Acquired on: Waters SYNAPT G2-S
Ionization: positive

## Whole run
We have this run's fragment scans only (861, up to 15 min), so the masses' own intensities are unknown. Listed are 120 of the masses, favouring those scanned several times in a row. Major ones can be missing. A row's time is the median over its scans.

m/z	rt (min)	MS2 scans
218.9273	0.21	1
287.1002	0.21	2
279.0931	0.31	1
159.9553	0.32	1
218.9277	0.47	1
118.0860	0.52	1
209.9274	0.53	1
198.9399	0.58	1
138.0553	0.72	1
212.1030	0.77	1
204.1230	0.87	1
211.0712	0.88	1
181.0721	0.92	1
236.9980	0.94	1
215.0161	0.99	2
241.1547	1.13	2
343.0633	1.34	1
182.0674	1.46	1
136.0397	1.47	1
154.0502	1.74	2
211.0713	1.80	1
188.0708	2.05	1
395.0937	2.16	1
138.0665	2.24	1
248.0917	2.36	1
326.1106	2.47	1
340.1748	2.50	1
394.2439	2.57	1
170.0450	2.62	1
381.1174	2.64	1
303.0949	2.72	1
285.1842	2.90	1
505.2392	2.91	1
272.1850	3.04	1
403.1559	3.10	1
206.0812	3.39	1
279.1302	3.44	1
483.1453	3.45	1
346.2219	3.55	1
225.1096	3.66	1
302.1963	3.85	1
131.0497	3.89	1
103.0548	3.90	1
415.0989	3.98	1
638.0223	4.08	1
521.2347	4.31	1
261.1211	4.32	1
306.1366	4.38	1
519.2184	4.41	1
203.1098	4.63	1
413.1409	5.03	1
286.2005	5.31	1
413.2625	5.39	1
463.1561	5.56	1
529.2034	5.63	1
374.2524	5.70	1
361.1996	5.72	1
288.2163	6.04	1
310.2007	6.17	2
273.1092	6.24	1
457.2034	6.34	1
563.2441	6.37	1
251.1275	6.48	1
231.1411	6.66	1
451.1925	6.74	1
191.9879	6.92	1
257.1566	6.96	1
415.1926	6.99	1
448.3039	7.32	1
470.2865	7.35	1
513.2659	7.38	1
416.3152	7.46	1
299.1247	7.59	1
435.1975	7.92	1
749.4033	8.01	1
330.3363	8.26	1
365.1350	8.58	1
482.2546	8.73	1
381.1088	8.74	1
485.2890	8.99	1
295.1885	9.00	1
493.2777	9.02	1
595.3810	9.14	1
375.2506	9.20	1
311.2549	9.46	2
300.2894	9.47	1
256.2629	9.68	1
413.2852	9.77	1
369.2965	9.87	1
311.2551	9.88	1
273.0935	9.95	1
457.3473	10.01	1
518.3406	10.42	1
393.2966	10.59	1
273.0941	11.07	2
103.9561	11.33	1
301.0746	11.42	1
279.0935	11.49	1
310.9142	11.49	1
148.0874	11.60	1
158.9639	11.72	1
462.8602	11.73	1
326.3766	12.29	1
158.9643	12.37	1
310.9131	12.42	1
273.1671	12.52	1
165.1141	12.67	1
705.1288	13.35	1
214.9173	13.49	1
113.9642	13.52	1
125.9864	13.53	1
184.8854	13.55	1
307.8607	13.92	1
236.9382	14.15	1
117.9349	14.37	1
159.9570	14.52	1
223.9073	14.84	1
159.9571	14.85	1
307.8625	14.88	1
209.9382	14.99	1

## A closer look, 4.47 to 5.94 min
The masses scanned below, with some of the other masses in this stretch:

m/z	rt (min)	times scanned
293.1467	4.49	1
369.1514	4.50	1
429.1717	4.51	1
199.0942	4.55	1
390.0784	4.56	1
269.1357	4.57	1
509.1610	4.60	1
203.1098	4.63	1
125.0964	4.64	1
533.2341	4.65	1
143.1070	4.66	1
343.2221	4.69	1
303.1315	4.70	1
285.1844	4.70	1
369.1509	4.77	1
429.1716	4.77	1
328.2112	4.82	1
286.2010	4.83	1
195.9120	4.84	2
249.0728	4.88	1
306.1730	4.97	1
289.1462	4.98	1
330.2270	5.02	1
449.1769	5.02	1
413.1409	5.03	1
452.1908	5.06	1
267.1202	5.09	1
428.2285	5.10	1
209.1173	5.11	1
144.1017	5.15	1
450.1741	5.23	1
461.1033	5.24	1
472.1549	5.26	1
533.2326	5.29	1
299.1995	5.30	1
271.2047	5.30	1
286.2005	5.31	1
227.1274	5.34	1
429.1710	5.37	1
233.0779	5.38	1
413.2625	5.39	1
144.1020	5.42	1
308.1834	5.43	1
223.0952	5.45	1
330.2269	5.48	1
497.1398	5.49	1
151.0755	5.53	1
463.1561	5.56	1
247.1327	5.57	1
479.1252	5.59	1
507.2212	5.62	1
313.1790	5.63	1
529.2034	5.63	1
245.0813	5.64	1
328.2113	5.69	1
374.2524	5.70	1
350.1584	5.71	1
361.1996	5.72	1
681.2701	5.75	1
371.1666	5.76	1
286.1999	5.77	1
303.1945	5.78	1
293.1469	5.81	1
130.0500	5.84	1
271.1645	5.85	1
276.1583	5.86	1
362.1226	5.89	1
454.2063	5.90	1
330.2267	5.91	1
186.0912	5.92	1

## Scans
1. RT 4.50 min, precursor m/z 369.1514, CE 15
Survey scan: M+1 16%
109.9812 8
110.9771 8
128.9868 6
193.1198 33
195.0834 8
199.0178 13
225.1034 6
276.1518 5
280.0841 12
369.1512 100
Best ion formula, uncertain: C16H26NaO8+. This scan alone may not settle the call.

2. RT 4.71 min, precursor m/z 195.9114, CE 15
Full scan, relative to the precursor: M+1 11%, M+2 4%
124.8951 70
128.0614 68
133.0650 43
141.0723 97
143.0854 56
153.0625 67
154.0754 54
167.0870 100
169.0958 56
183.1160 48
Unassigned.

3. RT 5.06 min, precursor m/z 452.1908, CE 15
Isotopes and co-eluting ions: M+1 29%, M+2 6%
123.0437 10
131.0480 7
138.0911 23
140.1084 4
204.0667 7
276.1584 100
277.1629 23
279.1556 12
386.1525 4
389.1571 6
Ion C22H30NO9+, likely [M+H]+ of C22H29NO9; structure open. This scan alone may not settle the call. Confidence 0.87.
Assigned peaks: 123.0437 C7H7O2+; 131.0480 C9H7O+; 138.0911 C8H12NO+; 140.1084 C8H14NO+; 204.0667 C11H10NO3+; 276.1584 C16H22NO3+; 389.1571 C21H25O7+ loss of CH5NO2

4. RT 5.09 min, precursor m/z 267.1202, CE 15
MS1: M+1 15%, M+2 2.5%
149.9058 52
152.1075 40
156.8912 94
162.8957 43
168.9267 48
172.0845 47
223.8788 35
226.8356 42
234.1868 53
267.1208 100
Unknown.

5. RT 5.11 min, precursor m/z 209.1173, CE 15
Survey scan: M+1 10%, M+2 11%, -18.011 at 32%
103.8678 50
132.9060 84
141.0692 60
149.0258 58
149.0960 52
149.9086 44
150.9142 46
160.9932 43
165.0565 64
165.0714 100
Best ion formula, uncertain: C12H17O3+. This scan alone may not settle the call. Some main peaks are unassigned, so the spectrum may be mixed.

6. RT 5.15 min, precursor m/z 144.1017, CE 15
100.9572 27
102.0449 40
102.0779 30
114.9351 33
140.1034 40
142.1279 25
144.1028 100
Best ion formula, uncertain: C7H14NO2+. Some main peaks are unassigned, so the spectrum may be mixed. The spectrum may be mixed.

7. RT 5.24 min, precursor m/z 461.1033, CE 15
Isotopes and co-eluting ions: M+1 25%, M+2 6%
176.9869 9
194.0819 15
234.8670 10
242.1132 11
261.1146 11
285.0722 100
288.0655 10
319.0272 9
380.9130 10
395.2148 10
Best ion formula, uncertain: C22H21O11+. This scan alone may not settle the call. Some main peaks are unassigned, so the spectrum may be mixed.

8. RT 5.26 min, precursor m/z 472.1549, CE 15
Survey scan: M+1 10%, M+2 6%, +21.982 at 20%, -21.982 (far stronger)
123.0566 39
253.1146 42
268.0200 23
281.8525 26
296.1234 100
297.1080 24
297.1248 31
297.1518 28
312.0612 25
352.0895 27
Losses from the precursor: C6H8O6 to 296.1234.

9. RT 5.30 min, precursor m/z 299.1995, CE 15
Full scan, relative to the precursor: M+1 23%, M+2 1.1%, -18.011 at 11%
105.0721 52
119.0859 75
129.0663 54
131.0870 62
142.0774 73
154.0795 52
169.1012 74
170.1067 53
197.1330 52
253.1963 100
Composition C20H27O2+; not identified further. Some main peaks are unassigned, so the spectrum may be mixed.

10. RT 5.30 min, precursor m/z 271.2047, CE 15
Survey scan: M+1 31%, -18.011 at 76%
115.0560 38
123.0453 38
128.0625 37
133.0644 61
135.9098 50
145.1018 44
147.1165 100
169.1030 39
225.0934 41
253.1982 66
Best ion formula, uncertain: C19H27O+. Some main peaks are unassigned, so the spectrum may be mixed.

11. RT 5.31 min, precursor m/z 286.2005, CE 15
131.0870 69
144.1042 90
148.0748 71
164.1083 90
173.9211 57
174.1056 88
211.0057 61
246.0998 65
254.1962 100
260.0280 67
Best ion formula, uncertain: C15H28NO4+. This scan alone may not settle the call. Some main peaks are unassigned, so the spectrum may be mixed. The spectrum may be mixed.

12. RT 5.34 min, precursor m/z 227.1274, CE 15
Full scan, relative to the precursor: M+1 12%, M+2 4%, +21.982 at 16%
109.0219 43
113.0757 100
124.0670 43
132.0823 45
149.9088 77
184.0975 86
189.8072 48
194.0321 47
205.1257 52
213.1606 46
Best ion formula, uncertain: C12H19O4+. May be an in-source fragment. Some main peaks are unassigned, so the spectrum may be mixed.

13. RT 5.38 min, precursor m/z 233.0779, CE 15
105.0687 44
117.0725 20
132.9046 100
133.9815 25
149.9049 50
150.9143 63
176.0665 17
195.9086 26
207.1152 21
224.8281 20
Reads as inorganic or metal-containing ion. This scan alone may not settle the call. Confidence 0.78. The spectrum may be mixed.

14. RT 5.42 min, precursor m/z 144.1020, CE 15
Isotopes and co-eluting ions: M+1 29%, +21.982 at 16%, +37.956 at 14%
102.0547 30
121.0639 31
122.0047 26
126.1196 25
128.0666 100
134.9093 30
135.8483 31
Losses from the precursor: C3H6 to 102.0547. Small ions: 102.0547 C4H8NO2+.

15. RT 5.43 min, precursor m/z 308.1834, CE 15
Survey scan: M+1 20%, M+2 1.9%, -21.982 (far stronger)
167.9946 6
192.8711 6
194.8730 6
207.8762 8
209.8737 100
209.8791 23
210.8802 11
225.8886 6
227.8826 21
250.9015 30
Best ion formula, uncertain: C15H27NNaO4+. This ion alone may not settle the call. Some main peaks are unassigned, so the spectrum may be mixed.

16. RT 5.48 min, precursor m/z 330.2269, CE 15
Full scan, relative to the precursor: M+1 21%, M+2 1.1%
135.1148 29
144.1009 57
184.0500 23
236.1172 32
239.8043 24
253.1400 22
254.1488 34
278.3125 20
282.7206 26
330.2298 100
Best ion formula, uncertain: C17H32NO5+. This scan alone may not settle the call. Some main peaks are unassigned, so the spectrum may be mixed.

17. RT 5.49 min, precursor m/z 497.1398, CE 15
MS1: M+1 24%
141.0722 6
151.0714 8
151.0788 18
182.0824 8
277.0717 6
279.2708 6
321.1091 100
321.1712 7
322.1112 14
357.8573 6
Best ion formula, uncertain: C24H26NaO10+. This scan alone may not settle the call. Confidence 0.77.
Assigned peaks: 277.0717 C14H13O6+; 321.1091 C18H18NaO4+

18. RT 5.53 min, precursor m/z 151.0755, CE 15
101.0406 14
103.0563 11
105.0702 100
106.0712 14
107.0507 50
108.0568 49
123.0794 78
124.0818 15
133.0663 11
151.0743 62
Ion C9H11O2+, likely [M+H]+ of C9H10O2; structure open. Confidence 0.89. The spectrum may be mixed.
Assigned peaks: 105.0702 C8H9+ loss of CH2O2; 107.0507 C7H7O+ loss of C2H4O; 123.0794 C8H11O+ loss of CO; 133.0663 C9H9O+ loss of H2O; 151.0743 C9H11O2+ (precursor)

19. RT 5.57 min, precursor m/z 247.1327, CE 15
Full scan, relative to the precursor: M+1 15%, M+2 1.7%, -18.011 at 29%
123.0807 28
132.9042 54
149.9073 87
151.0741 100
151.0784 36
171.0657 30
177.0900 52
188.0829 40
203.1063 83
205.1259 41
Composition C15H19O3+; not identified further.

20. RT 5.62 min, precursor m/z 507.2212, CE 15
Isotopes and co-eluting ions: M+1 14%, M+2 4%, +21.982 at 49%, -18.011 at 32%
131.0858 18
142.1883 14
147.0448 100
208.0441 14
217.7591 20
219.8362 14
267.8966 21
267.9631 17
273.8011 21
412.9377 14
Best ion formula, uncertain: C26H35O10+. This ion alone may not settle the call. Some main peaks are unassigned, so the spectrum may be mixed.

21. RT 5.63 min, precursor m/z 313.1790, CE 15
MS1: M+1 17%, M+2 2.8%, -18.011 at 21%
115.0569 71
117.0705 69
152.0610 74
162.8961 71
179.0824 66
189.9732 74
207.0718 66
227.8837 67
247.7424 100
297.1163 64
Best ion formula, uncertain: C20H25O3+. This scan alone may not settle the call. Some main peaks are unassigned, so the spectrum may be mixed.

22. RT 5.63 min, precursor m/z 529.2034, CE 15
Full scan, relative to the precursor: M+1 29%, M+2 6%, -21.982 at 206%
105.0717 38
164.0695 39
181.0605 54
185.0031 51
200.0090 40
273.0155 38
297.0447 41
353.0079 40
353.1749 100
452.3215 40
Best ion formula, uncertain: C26H34NaO10+. This scan alone may not settle the call. Some main peaks are unassigned, so the spectrum may be mixed.

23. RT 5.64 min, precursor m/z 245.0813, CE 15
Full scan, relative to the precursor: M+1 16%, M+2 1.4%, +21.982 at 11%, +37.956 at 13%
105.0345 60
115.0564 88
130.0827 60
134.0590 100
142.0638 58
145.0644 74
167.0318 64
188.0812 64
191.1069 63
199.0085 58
Best ion formula, uncertain: C14H13O4+. Some main peaks are unassigned, so the spectrum may be mixed.

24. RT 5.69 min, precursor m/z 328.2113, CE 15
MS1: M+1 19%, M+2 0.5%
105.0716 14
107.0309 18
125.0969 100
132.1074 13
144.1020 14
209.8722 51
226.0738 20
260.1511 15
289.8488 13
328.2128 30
Best ion formula, uncertain: C17H30NO5+. This ion alone may not settle the call. Some main peaks are unassigned, so the spectrum may be mixed.

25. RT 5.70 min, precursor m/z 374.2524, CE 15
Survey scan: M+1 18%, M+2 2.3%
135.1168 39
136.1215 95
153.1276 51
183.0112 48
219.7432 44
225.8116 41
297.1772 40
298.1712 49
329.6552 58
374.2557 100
Best ion formula, uncertain: C19H36NO6+. This scan alone may not settle the call. Some main peaks are unassigned, so the spectrum may be mixed.

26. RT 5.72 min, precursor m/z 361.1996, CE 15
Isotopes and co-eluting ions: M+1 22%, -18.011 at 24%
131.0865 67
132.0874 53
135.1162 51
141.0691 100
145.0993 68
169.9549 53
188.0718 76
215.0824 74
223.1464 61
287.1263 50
Best ion formula, uncertain: C21H29O5+. Some main peaks are unassigned, so the spectrum may be mixed.

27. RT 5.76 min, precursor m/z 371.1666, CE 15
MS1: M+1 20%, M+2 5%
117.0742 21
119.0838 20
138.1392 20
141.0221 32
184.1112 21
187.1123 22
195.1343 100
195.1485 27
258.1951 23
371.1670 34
Composition C16H28NaO8+; not identified further. This scan alone may not settle the call. Some main peaks are unassigned, so the spectrum may be mixed.

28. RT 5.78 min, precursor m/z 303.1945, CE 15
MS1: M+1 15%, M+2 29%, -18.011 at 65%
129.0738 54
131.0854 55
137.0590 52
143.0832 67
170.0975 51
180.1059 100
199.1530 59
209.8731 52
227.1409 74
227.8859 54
Best ion formula, uncertain: C19H27O3+. Some main peaks are unassigned, so the spectrum may be mixed.

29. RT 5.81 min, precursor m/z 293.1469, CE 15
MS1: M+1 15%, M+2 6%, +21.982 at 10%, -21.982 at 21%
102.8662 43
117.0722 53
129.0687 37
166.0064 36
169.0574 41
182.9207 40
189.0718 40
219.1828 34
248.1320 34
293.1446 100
Composition C13H22N2NaO4+; not identified further. This scan alone may not settle the call. Some main peaks are unassigned, so the spectrum may be mixed.

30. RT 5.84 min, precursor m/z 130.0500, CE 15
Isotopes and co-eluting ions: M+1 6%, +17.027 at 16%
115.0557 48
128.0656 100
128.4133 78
Composition C5H8NO3+; not identified further. This scan alone may not settle the call. Some main peaks are unassigned, so the spectrum may be mixed.

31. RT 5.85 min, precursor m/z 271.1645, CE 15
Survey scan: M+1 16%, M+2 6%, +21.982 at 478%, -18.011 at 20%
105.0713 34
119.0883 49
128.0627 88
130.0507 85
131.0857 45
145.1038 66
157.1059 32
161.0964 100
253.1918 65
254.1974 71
Best ion formula, uncertain: C13H23N2O4+. This scan alone may not settle the call. Some main peaks are unassigned, so the spectrum may be mixed.

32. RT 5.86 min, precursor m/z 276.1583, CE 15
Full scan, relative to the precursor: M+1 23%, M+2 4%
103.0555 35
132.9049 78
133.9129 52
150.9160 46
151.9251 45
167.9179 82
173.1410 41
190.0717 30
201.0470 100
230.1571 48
Composition C16H22NO3+; not identified further. This scan alone may not settle the call. Some main peaks are unassigned, so the spectrum may be mixed.

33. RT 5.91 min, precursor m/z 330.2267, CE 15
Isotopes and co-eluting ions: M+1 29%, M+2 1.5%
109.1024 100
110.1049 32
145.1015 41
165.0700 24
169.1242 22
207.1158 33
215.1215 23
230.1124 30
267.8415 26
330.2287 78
Composition C17H32NO5+; not identified further. This scan alone may not settle the call. Some main peaks are unassigned, so the spectrum may be mixed.

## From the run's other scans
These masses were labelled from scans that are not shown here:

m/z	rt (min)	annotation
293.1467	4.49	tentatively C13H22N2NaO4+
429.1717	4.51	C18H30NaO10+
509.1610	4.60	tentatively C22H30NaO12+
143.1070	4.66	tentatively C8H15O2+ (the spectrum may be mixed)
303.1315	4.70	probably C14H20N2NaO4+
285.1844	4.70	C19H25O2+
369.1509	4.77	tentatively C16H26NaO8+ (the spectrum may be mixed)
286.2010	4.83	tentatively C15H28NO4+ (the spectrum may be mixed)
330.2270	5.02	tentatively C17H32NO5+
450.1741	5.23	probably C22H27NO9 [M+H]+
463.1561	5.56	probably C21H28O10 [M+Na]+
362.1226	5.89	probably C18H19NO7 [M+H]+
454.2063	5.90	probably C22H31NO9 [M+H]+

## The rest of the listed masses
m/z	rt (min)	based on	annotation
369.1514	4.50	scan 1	tentatively C16H26NaO8+
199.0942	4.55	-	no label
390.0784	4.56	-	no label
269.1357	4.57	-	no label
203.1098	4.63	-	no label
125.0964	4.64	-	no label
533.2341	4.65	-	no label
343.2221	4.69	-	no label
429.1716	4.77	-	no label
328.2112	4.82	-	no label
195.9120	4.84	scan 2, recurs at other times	no label (perhaps background, or a peak's tail)
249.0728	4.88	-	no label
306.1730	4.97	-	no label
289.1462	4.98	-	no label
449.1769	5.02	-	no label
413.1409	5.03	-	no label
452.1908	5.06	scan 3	probably C22H29NO9 [M+H]+
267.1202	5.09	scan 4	no label
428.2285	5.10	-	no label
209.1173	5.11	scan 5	tentatively C12H17O3+ (the spectrum may be mixed)
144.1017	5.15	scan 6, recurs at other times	tentatively C7H14NO2+ (the spectrum may be mixed) (perhaps background, or a peak's tail)
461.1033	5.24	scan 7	tentatively C22H21O11+ (the spectrum may be mixed)
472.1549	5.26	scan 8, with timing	probably [M+Na]+ of the molecule that gives 450.1741 (C22H27NO9)
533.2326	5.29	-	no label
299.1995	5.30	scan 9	probably C20H27O2+ (the spectrum may be mixed)
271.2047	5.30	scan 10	tentatively C19H27O+ (the spectrum may be mixed)
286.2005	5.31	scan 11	tentatively C15H28NO4+ (the spectrum may be mixed)
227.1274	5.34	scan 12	tentatively C12H19O4+ (the spectrum may be mixed)
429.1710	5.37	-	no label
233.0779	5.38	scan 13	probably an inorganic or metal-containing ion
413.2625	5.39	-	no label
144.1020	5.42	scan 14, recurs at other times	no label (perhaps background, or a peak's tail)
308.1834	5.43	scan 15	tentatively C15H27NNaO4+ (the spectrum may be mixed)
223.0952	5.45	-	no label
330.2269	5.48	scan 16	tentatively C17H32NO5+ (the spectrum may be mixed)
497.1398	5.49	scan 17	tentatively C24H26NaO10+
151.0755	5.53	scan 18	probably C9H10O2 [M+H]+ (the spectrum may be mixed)
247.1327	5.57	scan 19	probably C15H19O3+
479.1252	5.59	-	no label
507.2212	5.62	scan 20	tentatively C26H35O10+ (the spectrum may be mixed)
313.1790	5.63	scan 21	tentatively C20H25O3+ (the spectrum may be mixed)
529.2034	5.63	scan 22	tentatively C26H34NaO10+ (the spectrum may be mixed)
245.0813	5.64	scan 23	tentatively C14H13O4+ (the spectrum may be mixed)
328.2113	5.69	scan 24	tentatively C17H30NO5+ (the spectrum may be mixed)
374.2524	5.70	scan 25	tentatively C19H36NO6+ (the spectrum may be mixed)
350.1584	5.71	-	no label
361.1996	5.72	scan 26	tentatively C21H29O5+ (the spectrum may be mixed)
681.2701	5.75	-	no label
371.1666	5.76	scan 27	probably C16H28NaO8+ (the spectrum may be mixed)
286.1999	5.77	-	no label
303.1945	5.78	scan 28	tentatively C19H27O3+ (the spectrum may be mixed)
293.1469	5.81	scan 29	probably C13H22N2NaO4+ (the spectrum may be mixed)
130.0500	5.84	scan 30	probably C5H8NO3+ (the spectrum may be mixed)
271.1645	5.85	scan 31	tentatively C13H23N2O4+ (the spectrum may be mixed)
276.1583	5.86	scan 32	probably C16H22NO3+ (the spectrum may be mixed)
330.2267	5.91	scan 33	probably C17H32NO5+ (the spectrum may be mixed)
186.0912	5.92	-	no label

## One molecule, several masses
- At 5.23 min, 2 masses probably come from one molecule, C22H27NO9: 450.1741 [M+H]+ and 472.1549 [M+Na]+.